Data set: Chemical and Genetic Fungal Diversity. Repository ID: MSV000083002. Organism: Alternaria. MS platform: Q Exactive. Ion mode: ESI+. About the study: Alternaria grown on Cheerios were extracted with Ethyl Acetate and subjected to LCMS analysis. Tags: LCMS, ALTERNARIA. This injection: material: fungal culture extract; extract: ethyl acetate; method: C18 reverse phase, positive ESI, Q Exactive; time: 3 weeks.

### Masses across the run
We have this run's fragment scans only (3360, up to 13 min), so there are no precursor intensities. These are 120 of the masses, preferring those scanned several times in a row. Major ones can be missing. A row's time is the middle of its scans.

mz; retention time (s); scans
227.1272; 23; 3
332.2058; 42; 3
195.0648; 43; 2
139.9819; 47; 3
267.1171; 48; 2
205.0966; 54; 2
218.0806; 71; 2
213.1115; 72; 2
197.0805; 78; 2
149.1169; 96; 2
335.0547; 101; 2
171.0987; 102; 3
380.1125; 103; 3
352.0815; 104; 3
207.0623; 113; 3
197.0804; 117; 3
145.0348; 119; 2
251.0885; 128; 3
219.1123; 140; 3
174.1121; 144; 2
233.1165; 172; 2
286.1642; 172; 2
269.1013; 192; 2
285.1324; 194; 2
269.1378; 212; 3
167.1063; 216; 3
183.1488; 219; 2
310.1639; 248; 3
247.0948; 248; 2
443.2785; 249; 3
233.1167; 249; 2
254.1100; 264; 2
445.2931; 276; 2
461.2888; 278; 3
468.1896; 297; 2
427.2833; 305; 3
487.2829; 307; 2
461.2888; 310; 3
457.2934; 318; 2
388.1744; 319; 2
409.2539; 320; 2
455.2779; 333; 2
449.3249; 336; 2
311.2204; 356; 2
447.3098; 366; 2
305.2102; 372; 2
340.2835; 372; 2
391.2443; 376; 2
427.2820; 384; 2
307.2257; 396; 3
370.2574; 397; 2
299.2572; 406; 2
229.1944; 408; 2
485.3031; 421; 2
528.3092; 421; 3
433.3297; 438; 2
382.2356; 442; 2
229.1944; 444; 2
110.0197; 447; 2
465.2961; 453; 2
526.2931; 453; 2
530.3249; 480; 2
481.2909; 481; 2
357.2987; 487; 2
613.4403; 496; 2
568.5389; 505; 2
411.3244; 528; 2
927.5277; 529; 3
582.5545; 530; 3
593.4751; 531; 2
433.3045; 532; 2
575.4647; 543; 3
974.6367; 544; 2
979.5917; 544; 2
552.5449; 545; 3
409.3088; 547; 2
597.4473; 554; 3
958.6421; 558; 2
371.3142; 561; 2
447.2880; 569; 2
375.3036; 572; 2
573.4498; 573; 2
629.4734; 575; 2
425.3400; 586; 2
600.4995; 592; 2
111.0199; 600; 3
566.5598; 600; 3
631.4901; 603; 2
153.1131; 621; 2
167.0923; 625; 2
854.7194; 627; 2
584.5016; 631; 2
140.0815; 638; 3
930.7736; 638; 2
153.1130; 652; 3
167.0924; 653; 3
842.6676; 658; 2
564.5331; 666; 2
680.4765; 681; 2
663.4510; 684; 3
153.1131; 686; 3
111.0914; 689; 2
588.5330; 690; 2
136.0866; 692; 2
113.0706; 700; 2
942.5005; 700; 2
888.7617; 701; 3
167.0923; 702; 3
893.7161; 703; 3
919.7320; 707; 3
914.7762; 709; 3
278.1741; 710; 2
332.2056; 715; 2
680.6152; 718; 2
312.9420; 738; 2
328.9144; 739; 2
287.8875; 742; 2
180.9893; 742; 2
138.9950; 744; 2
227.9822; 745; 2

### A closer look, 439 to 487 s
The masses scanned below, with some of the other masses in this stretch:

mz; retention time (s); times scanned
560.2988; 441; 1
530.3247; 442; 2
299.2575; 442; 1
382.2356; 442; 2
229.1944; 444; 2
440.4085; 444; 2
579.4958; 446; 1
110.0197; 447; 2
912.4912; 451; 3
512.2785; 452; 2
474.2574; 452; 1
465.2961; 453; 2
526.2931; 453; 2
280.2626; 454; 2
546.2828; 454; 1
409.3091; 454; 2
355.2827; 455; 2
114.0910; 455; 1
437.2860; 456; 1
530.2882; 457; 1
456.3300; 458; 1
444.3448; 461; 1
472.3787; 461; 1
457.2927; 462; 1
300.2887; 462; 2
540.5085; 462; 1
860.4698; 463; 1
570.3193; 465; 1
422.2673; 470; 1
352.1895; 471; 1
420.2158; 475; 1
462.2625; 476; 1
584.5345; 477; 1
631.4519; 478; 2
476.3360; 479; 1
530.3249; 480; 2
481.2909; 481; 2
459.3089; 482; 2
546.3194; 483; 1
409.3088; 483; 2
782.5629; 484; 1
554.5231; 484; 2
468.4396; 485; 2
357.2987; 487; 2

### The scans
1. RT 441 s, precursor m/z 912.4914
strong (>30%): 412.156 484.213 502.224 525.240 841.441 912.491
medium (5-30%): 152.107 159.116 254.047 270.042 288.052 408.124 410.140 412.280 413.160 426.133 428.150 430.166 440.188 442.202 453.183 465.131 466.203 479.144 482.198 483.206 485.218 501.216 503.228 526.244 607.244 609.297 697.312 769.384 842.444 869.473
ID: By mass alone: 159.116 C12H15+, 152.107 C9H14NO+. No confident formula. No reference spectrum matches.

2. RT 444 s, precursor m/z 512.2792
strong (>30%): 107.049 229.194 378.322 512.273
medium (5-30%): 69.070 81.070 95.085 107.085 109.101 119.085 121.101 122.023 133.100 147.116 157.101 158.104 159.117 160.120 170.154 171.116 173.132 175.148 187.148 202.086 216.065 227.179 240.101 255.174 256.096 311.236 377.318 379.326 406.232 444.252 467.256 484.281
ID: By mass alone: 173.132 C13H17+, 171.116 C13H15+, 170.154 C10H20NO+, 159.117 C12H15+, 157.101 C12H13+, 147.116 C11H15+, 133.100 C10H13+, 119.085 C9H11+, 109.101 C8H13+, 107.085 C8H11+, 107.049 C7H7O+, 95.085 C7H11+, 81.070 C6H9+, 69.070 C5H9+. No confident formula. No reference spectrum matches.

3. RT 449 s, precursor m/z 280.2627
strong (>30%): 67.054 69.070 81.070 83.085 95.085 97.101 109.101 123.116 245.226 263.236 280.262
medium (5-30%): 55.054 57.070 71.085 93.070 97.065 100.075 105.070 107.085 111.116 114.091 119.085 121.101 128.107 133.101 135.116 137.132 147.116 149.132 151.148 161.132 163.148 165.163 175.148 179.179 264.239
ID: Tentatively the lipid FA 18:2 amide (C18H33NO, [M+H]+).
Peaks: 55.054 = C4H7+ | 57.070 = C4H9+ | 67.054 = C5H7+ | 69.070 = C5H9+ | 71.085 = C5H11+ | 81.070 = C6H9+ | 83.085 = C6H11+ | 93.070 = C7H9+ | 95.085 = C7H11+ | 97.065 = C6H9O+ | 97.101 = C7H13+ | 100.075 = C5H10NO+ | 105.070 = C8H9+ | 107.085 = C8H11+ | 109.101 = C8H13+ | 111.116 = C8H15+ | 114.091 = C6H12NO+ | 119.085 = C9H11+ | 123.116 = C9H15+ | 128.107 = C7H14NO+ | 133.101 = C10H13+ | 135.116 = C10H15+ | 137.132 = C10H17+ | 147.116 = C11H15+ | 149.132 = C11H17+ | 151.148 = C11H19+ | 163.148 = C12H19+ | 165.163 = C12H21+ | 179.179 = C13H23+ | 245.226 = C18H29+ (loss of H2O + NH3) | 263.236 = C18H31O+ (loss of NH3) | 280.262 = C18H34NO+ precursor

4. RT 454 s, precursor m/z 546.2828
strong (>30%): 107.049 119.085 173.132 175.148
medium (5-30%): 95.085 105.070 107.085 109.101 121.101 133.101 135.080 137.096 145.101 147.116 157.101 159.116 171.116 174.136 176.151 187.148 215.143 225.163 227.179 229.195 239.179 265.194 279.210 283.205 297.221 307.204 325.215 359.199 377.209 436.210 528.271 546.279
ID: Precursor loses H2O to 528.271. Ranked ion formulas (unconfirmed): C33H40NO6+ 0.68; C26H45NO9P+ 0.22. Assuming C33H40NO6+: assigned product ions: 528.271 C33H38NO5+, 436.210 C26H30NO5+, 377.209 C25H29O3+, 359.199 C25H27O2+, 325.215 C22H29O2+, 307.204 C22H27O+, 297.221 C21H29O+, 283.205 C20H27O+, 279.210 C21H27+, 265.194 C20H25+, 239.179 C18H23+, 229.195 C17H25+, 227.179 C17H23+, 225.163 C17H21+, 215.143 C15H19O+, 187.148 C14H19+, 175.148 C13H19+, 173.132 C13H17+, 171.116 C13H15+, 159.116 C12H15+, 157.101 C12H13+, 147.116 C11H15+, 145.101 C11H13+, 137.096 C9H13O+, 135.080 C9H11O+, 133.101 C10H13+, 119.085 C9H11+, 109.101 C8H13+, 107.085 C8H11+, 107.049 C7H7O+, 105.070 C8H9+, 95.085 C7H11+. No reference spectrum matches.

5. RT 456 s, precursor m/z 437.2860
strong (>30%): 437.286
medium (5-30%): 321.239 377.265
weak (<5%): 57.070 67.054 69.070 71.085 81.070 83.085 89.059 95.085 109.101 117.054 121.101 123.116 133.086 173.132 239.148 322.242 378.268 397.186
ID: C23H42NaO6+; most likely C23H42O6 as [M+Na]+. No structure assigned.
Peaks: 57.070 = C4H9+ | 67.054 = C5H7+ | 69.070 = C5H9+ | 71.085 = C5H11+ | 81.070 = C6H9+ | 83.085 = C6H11+ | 95.085 = C7H11+ | 109.101 = C8H13+ | 117.054 = C5H9O3+ | 123.116 = C9H15+ | 173.132 = C13H17+ | 239.148 = C10H23O6+ | 321.239 = C18H34NaO3+ | 377.265 = C21H38NaO4+ (loss of C2H4O2) | 437.286 = C23H42NaO6+ precursor

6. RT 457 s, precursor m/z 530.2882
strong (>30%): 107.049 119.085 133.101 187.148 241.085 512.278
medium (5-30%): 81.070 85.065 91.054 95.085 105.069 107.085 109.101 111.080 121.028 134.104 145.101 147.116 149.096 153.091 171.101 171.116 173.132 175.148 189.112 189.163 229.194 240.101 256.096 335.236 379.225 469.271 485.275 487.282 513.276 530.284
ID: C33H40NO5+; most likely C33H39NO5 as [M+H]+. No structure assigned.
Peaks: 81.070 = C6H9+ | 85.065 = C5H9O+ | 91.054 = C7H7+ | 95.085 = C7H11+ | 105.069 = C8H9+ | 107.049 = C7H7O+ | 107.085 = C8H11+ | 109.101 = C8H13+ | 111.080 = C7H11O+ | 119.085 = C9H11+ | 121.028 = C7H5O2+ | 133.101 = C10H13+ | 145.101 = C11H13+ | 147.116 = C11H15+ | 149.096 = C10H13O+ | 153.091 = C9H13O2+ | 171.101 = C9H15O3+ | 171.116 = C13H15+ | 173.132 = C13H17+ | 175.148 = C13H19+ | 187.148 = C14H19+ | 189.112 = C9H17O4+ | 189.163 = C14H21+ | 229.194 = C17H25+ | 240.101 = C15H14NO2+ | 241.085 = C15H13O3+ | 256.096 = C15H14NO3+ | 335.236 = C24H31O+ | 379.225 = C25H31O3+ | 469.271 = C32H37O3+ (loss of CH3NO2) | 487.282 = C32H39O4+ (loss of HNCO) | 512.278 = C33H38NO4+ (loss of H2O) | 530.284 = C33H40NO5+ precursor

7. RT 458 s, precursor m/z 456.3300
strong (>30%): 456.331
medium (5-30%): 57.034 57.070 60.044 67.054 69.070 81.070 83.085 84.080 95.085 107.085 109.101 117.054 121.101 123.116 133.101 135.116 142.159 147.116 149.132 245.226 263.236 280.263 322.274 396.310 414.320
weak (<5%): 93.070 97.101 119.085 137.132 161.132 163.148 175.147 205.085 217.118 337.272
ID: Tentative composition C25H46NO6+.
Peaks: 57.034 = C3H5O+ | 57.070 = C4H9+ | 60.044 = C2H6NO+ | 67.054 = C5H7+ | 69.070 = C5H9+ | 81.070 = C6H9+ | 83.085 = C6H11+ | 84.080 = C5H10N+ | 93.070 = C7H9+ | 95.085 = C7H11+ | 97.101 = C7H13+ | 107.085 = C8H11+ | 109.101 = C8H13+ | 117.054 = C5H9O3+ | 119.085 = C9H11+ | 123.116 = C9H15+ | 133.101 = C10H13+ | 135.116 = C10H15+ | 137.132 = C10H17+ | 142.159 = C9H20N+ | 147.116 = C11H15+ | 149.132 = C11H17+ | 161.132 = C12H17+ | 163.148 = C12H19+ | 175.147 = C13H19+ | 205.085 = C12H13O3+ | 245.226 = C18H29+ | 263.236 = C18H31O+ | 280.263 = C18H34NO+ | 322.274 = C20H36NO2+ | 337.272 = C21H37O3+ | 396.310 = C23H42NO4+ (loss of C2H4O2) | 414.320 = C23H44NO5+ (loss of C2H2O) | 456.331 = C25H46NO6+ precursor

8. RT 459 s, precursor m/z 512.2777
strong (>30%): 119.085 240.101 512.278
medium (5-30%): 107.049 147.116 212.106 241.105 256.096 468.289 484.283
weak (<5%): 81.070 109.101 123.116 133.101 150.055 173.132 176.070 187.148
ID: Precursor loses CO to 484.283, CO2 to 468.289. Ranked ion formulas (unconfirmed): C33H38NO4+ 0.82; C25H42N3O6S+ 0.17. Assuming C33H38NO4+: fragments: 484.283 C32H38NO3+, 468.289 C32H38NO2+, 256.096 C15H14NO3+, 240.101 C15H14NO2+, 212.106 C14H14NO+, 187.148 C14H19+, 176.070 C10H10NO2+, 173.132 C13H17+, 150.055 C8H8NO2+, 147.116 C11H15+, 133.101 C10H13+, 123.116 C9H15+, 119.085 C9H11+, 109.101 C8H13+, 107.049 C7H7O+, 81.070 C6H9+. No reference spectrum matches.

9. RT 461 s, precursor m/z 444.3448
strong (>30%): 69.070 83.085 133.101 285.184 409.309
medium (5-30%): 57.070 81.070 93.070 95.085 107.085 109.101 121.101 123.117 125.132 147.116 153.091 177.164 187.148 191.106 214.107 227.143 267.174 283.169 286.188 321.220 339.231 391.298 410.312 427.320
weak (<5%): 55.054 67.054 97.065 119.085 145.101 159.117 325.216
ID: C28H46NO3+; most likely C28H42O3 as [M+NH4]+. No structure assigned.
Candidates for C28H42O3 [M+NH4]+, with the chance of each: (14alpha,22e)-14-hydroxyergosta-7,22-diene-3,6-dione, CC(C)C(C)C=CC(C)C1CCC2(O)C3=CC(=O)C4CC(=O)CCC4(C)C3CCC12C 0.11 | something else 0.89
Peaks: 55.054 = C4H7+ | 57.070 = C4H9+ | 67.054 = C5H7+ | 69.070 = C5H9+ | 81.070 = C6H9+ | 83.085 = C6H11+ | 93.070 = C7H9+ | 95.085 = C7H11+ | 97.065 = C6H9O+ | 107.085 = C8H11+ | 109.101 = C8H13+ | 119.085 = C9H11+ | 123.117 = C9H15+ | 125.132 = C9H17+ | 133.101 = C10H13+ | 145.101 = C11H13+ | 147.116 = C11H15+ | 153.091 = C9H13O2+ | 159.117 = C12H15+ | 177.164 = C13H21+ | 187.148 = C14H19+ | 191.106 = C12H15O2+ | 227.143 = C16H19O+ | 285.184 = C19H25O2+ | 391.298 = C28H39O+ (loss of 2 H2O + NH3) | 409.309 = C28H41O2+ (loss of H2O + NH3) | 427.320 = C28H43O3+ (loss of NH3)

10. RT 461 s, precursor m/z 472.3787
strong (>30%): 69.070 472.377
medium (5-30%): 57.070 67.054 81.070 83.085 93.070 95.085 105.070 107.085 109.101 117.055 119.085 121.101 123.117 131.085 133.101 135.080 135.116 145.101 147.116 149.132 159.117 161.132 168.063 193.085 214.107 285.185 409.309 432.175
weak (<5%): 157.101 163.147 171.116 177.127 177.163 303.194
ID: The ion is C30H50NO3+.
Peaks: 57.070 = C4H9+ | 67.054 = C5H7+ | 69.070 = C5H9+ | 81.070 = C6H9+ | 83.085 = C6H11+ | 93.070 = C7H9+ | 95.085 = C7H11+ | 105.070 = C8H9+ | 107.085 = C8H11+ | 109.101 = C8H13+ | 117.055 = C5H9O3+ | 119.085 = C9H11+ | 123.117 = C9H15+ | 131.085 = C10H11+ | 133.101 = C10H13+ | 135.080 = C9H11O+ | 135.116 = C10H15+ | 145.101 = C11H13+ | 147.116 = C11H15+ | 149.132 = C11H17+ | 157.101 = C12H13+ | 159.117 = C12H15+ | 161.132 = C12H17+ | 163.147 = C12H19+ | 171.116 = C13H15+ | 177.127 = C12H17O+ | 177.163 = C13H21+ | 193.085 = C11H13O3+ | 285.185 = C19H25O2+ | 303.194 = C19H27O3+ | 409.309 = C28H41O2+ | 472.377 = C30H50NO3+ precursor

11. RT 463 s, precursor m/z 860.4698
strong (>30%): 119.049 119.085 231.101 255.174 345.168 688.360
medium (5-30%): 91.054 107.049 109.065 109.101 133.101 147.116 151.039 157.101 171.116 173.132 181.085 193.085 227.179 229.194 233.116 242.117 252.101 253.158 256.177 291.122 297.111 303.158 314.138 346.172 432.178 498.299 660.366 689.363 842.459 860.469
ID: By mass alone: 173.132 C13H17+, 171.116 C13H15+, 157.101 C12H13+, 147.116 C11H15+, 133.101 C10H13+, 119.085 C9H11+, 109.101 C8H13+, 109.065 C7H9O+, 107.049 C7H7O+, 91.054 C7H7+. No confident formula. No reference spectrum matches.

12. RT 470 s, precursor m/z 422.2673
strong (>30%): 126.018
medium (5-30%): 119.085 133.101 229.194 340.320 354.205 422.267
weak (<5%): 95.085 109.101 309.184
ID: The ion is C27H36NO3+.
Peaks: 95.085 = C7H11+ | 109.101 = C8H13+ | 119.085 = C9H11+ | 126.018 = C5H4NO3+ | 133.101 = C10H13+ | 229.194 = C17H25+ | 309.184 = C21H25O2+ | 354.205 = C22H28NO3+ (loss of C5H8) | 422.267 = C27H36NO3+ precursor

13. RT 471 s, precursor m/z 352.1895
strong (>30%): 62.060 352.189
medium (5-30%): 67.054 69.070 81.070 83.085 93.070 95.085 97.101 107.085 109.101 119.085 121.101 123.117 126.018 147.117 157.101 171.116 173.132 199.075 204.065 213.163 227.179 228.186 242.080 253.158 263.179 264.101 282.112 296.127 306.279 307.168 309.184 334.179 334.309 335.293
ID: Tentative composition C22H26NO3+.
Peaks: 62.060 = C2H8NO+ | 67.054 = C5H7+ | 69.070 = C5H9+ | 81.070 = C6H9+ | 83.085 = C6H11+ | 93.070 = C7H9+ | 95.085 = C7H11+ | 97.101 = C7H13+ | 107.085 = C8H11+ | 109.101 = C8H13+ | 119.085 = C9H11+ | 123.117 = C9H15+ | 126.018 = C5H4NO3+ | 147.117 = C11H15+ | 157.101 = C12H13+ | 171.116 = C13H15+ | 173.132 = C13H17+ | 199.075 = C13H11O2+ | 204.065 = C11H10NO3+ | 213.163 = C16H21+ | 227.179 = C17H23+ | 242.080 = C14H12NO3+ | 253.158 = C18H21O+ (loss of C4H5NO2) | 263.179 = C20H23+ (loss of C2H3NO3) | 264.101 = C17H14NO2+ (loss of C5H12O) | 282.112 = C17H16NO3+ (loss of C5H10) | 296.127 = C18H18NO3+ (loss of C4H8) | 307.168 = C21H23O2+ (loss of CH3NO) | 309.184 = C21H25O2+ (loss of HNCO) | 334.179 = C22H24NO2+ (loss of H2O) | 352.189 = C22H26NO3+ precursor

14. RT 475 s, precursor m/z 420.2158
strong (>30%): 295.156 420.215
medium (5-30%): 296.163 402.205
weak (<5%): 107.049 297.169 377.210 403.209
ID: Tentative composition C26H30NO4+.
Peaks: 107.049 = C7H7O+ | 295.156 = C19H21NO2+• | 296.163 = C19H22NO2+ | 377.210 = C25H29O3+ (loss of HNCO) | 402.205 = C26H28NO3+ (loss of H2O) | 420.215 = C26H30NO4+ precursor

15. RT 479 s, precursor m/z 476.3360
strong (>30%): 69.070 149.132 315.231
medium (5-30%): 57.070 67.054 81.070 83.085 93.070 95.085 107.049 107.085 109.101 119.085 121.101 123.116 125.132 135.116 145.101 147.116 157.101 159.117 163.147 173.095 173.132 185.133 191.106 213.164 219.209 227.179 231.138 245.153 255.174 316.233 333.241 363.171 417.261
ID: Tentative composition C28H46NO5+.
Peaks: 57.070 = C4H9+ | 67.054 = C5H7+ | 69.070 = C5H9+ | 81.070 = C6H9+ | 83.085 = C6H11+ | 93.070 = C7H9+ | 95.085 = C7H11+ | 107.049 = C7H7O+ | 107.085 = C8H11+ | 109.101 = C8H13+ | 119.085 = C9H11+ | 123.116 = C9H15+ | 125.132 = C9H17+ | 135.116 = C10H15+ | 145.101 = C11H13+ | 147.116 = C11H15+ | 149.132 = C11H17+ | 157.101 = C12H13+ | 159.117 = C12H15+ | 163.147 = C12H19+ | 173.095 = C12H13O+ | 173.132 = C13H17+ | 185.133 = C14H17+ | 191.106 = C12H15O2+ | 213.164 = C16H21+ | 219.209 = C16H27+ | 227.179 = C17H23+ | 231.138 = C15H19O2+ | 245.153 = C16H21O2+ | 255.174 = C18H23O+ | 315.231 = C21H31O2+ | 333.241 = C21H33O3+ | 417.261 = C25H37O5+ (loss of C3H9N)

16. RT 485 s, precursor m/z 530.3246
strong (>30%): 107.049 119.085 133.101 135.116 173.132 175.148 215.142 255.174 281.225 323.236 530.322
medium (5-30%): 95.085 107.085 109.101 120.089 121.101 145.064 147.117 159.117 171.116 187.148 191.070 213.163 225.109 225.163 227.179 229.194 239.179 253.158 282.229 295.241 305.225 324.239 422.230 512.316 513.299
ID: The ion is C34H44NO4+.
Peaks: 95.085 = C7H11+ | 107.049 = C7H7O+ | 107.085 = C8H11+ | 109.101 = C8H13+ | 119.085 = C9H11+ | 133.101 = C10H13+ | 135.116 = C10H15+ | 145.064 = C10H9O+ | 147.117 = C11H15+ | 159.117 = C12H15+ | 171.116 = C13H15+ | 173.132 = C13H17+ | 175.148 = C13H19+ | 187.148 = C14H19+ | 191.070 = C11H11O3+ | 213.163 = C16H21+ | 215.142 = C15H19O+ | 225.163 = C17H21+ | 227.179 = C17H23+ | 229.194 = C17H25+ | 239.179 = C18H23+ | 253.158 = C18H21O+ | 255.174 = C18H23O+ | 281.225 = C21H29+ | 295.241 = C22H31+ | 305.225 = C23H29+ | 323.236 = C23H31O+ | 422.230 = C26H32NO4+ | 512.316 = C34H42NO3+ (loss of H2O) | 513.299 = C34H41O4+ (loss of NH3) | 530.322 = C34H44NO4+ precursor

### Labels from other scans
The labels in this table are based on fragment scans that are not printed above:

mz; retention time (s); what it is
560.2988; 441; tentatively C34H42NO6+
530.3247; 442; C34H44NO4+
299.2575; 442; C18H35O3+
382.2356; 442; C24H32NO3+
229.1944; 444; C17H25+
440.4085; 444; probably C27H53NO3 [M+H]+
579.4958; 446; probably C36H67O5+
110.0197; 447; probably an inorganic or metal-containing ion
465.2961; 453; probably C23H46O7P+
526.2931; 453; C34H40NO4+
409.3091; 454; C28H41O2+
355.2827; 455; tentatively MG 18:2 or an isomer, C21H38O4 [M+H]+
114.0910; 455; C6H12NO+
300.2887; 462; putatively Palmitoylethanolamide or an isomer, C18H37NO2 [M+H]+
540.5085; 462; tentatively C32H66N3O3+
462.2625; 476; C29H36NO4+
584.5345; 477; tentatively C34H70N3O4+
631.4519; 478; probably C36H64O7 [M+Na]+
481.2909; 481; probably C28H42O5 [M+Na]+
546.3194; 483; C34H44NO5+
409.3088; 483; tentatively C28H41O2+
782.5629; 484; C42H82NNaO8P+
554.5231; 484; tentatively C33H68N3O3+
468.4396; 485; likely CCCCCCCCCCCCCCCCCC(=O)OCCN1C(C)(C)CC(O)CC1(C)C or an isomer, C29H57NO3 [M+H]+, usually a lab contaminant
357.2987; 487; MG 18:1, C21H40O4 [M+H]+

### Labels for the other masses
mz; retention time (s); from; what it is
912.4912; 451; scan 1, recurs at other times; unknown (perhaps background, or a peak's tail)
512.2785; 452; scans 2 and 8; unknown
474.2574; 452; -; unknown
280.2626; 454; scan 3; tentatively FA 18:2 amide, C18H33NO [M+H]+
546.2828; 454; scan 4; unknown
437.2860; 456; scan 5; probably C23H42O6 [M+Na]+
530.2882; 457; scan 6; probably C33H39NO5 [M+H]+
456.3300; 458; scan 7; tentatively C25H46NO6+
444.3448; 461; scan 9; probably C28H42O3 [M+NH4]+
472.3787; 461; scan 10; C30H50NO3+
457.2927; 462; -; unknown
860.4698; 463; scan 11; unknown
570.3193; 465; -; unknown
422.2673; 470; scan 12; C27H36NO3+
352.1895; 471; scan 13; tentatively C22H26NO3+
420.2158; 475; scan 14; tentatively C26H30NO4+
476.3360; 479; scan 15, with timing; probably [M+NH4]+ of the molecule that gives 481.2909 (C28H42O5)
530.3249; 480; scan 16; C34H44NO4+
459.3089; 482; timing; probably [M+H]+ of the molecule that gives 481.2909 (C28H42O5)

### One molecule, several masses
- At 481 s, 3 masses probably come from one molecule, C28H42O5: 481.2909 [M+Na]+, 459.3089 [M+H]+ and 476.3360 [M+NH4]+.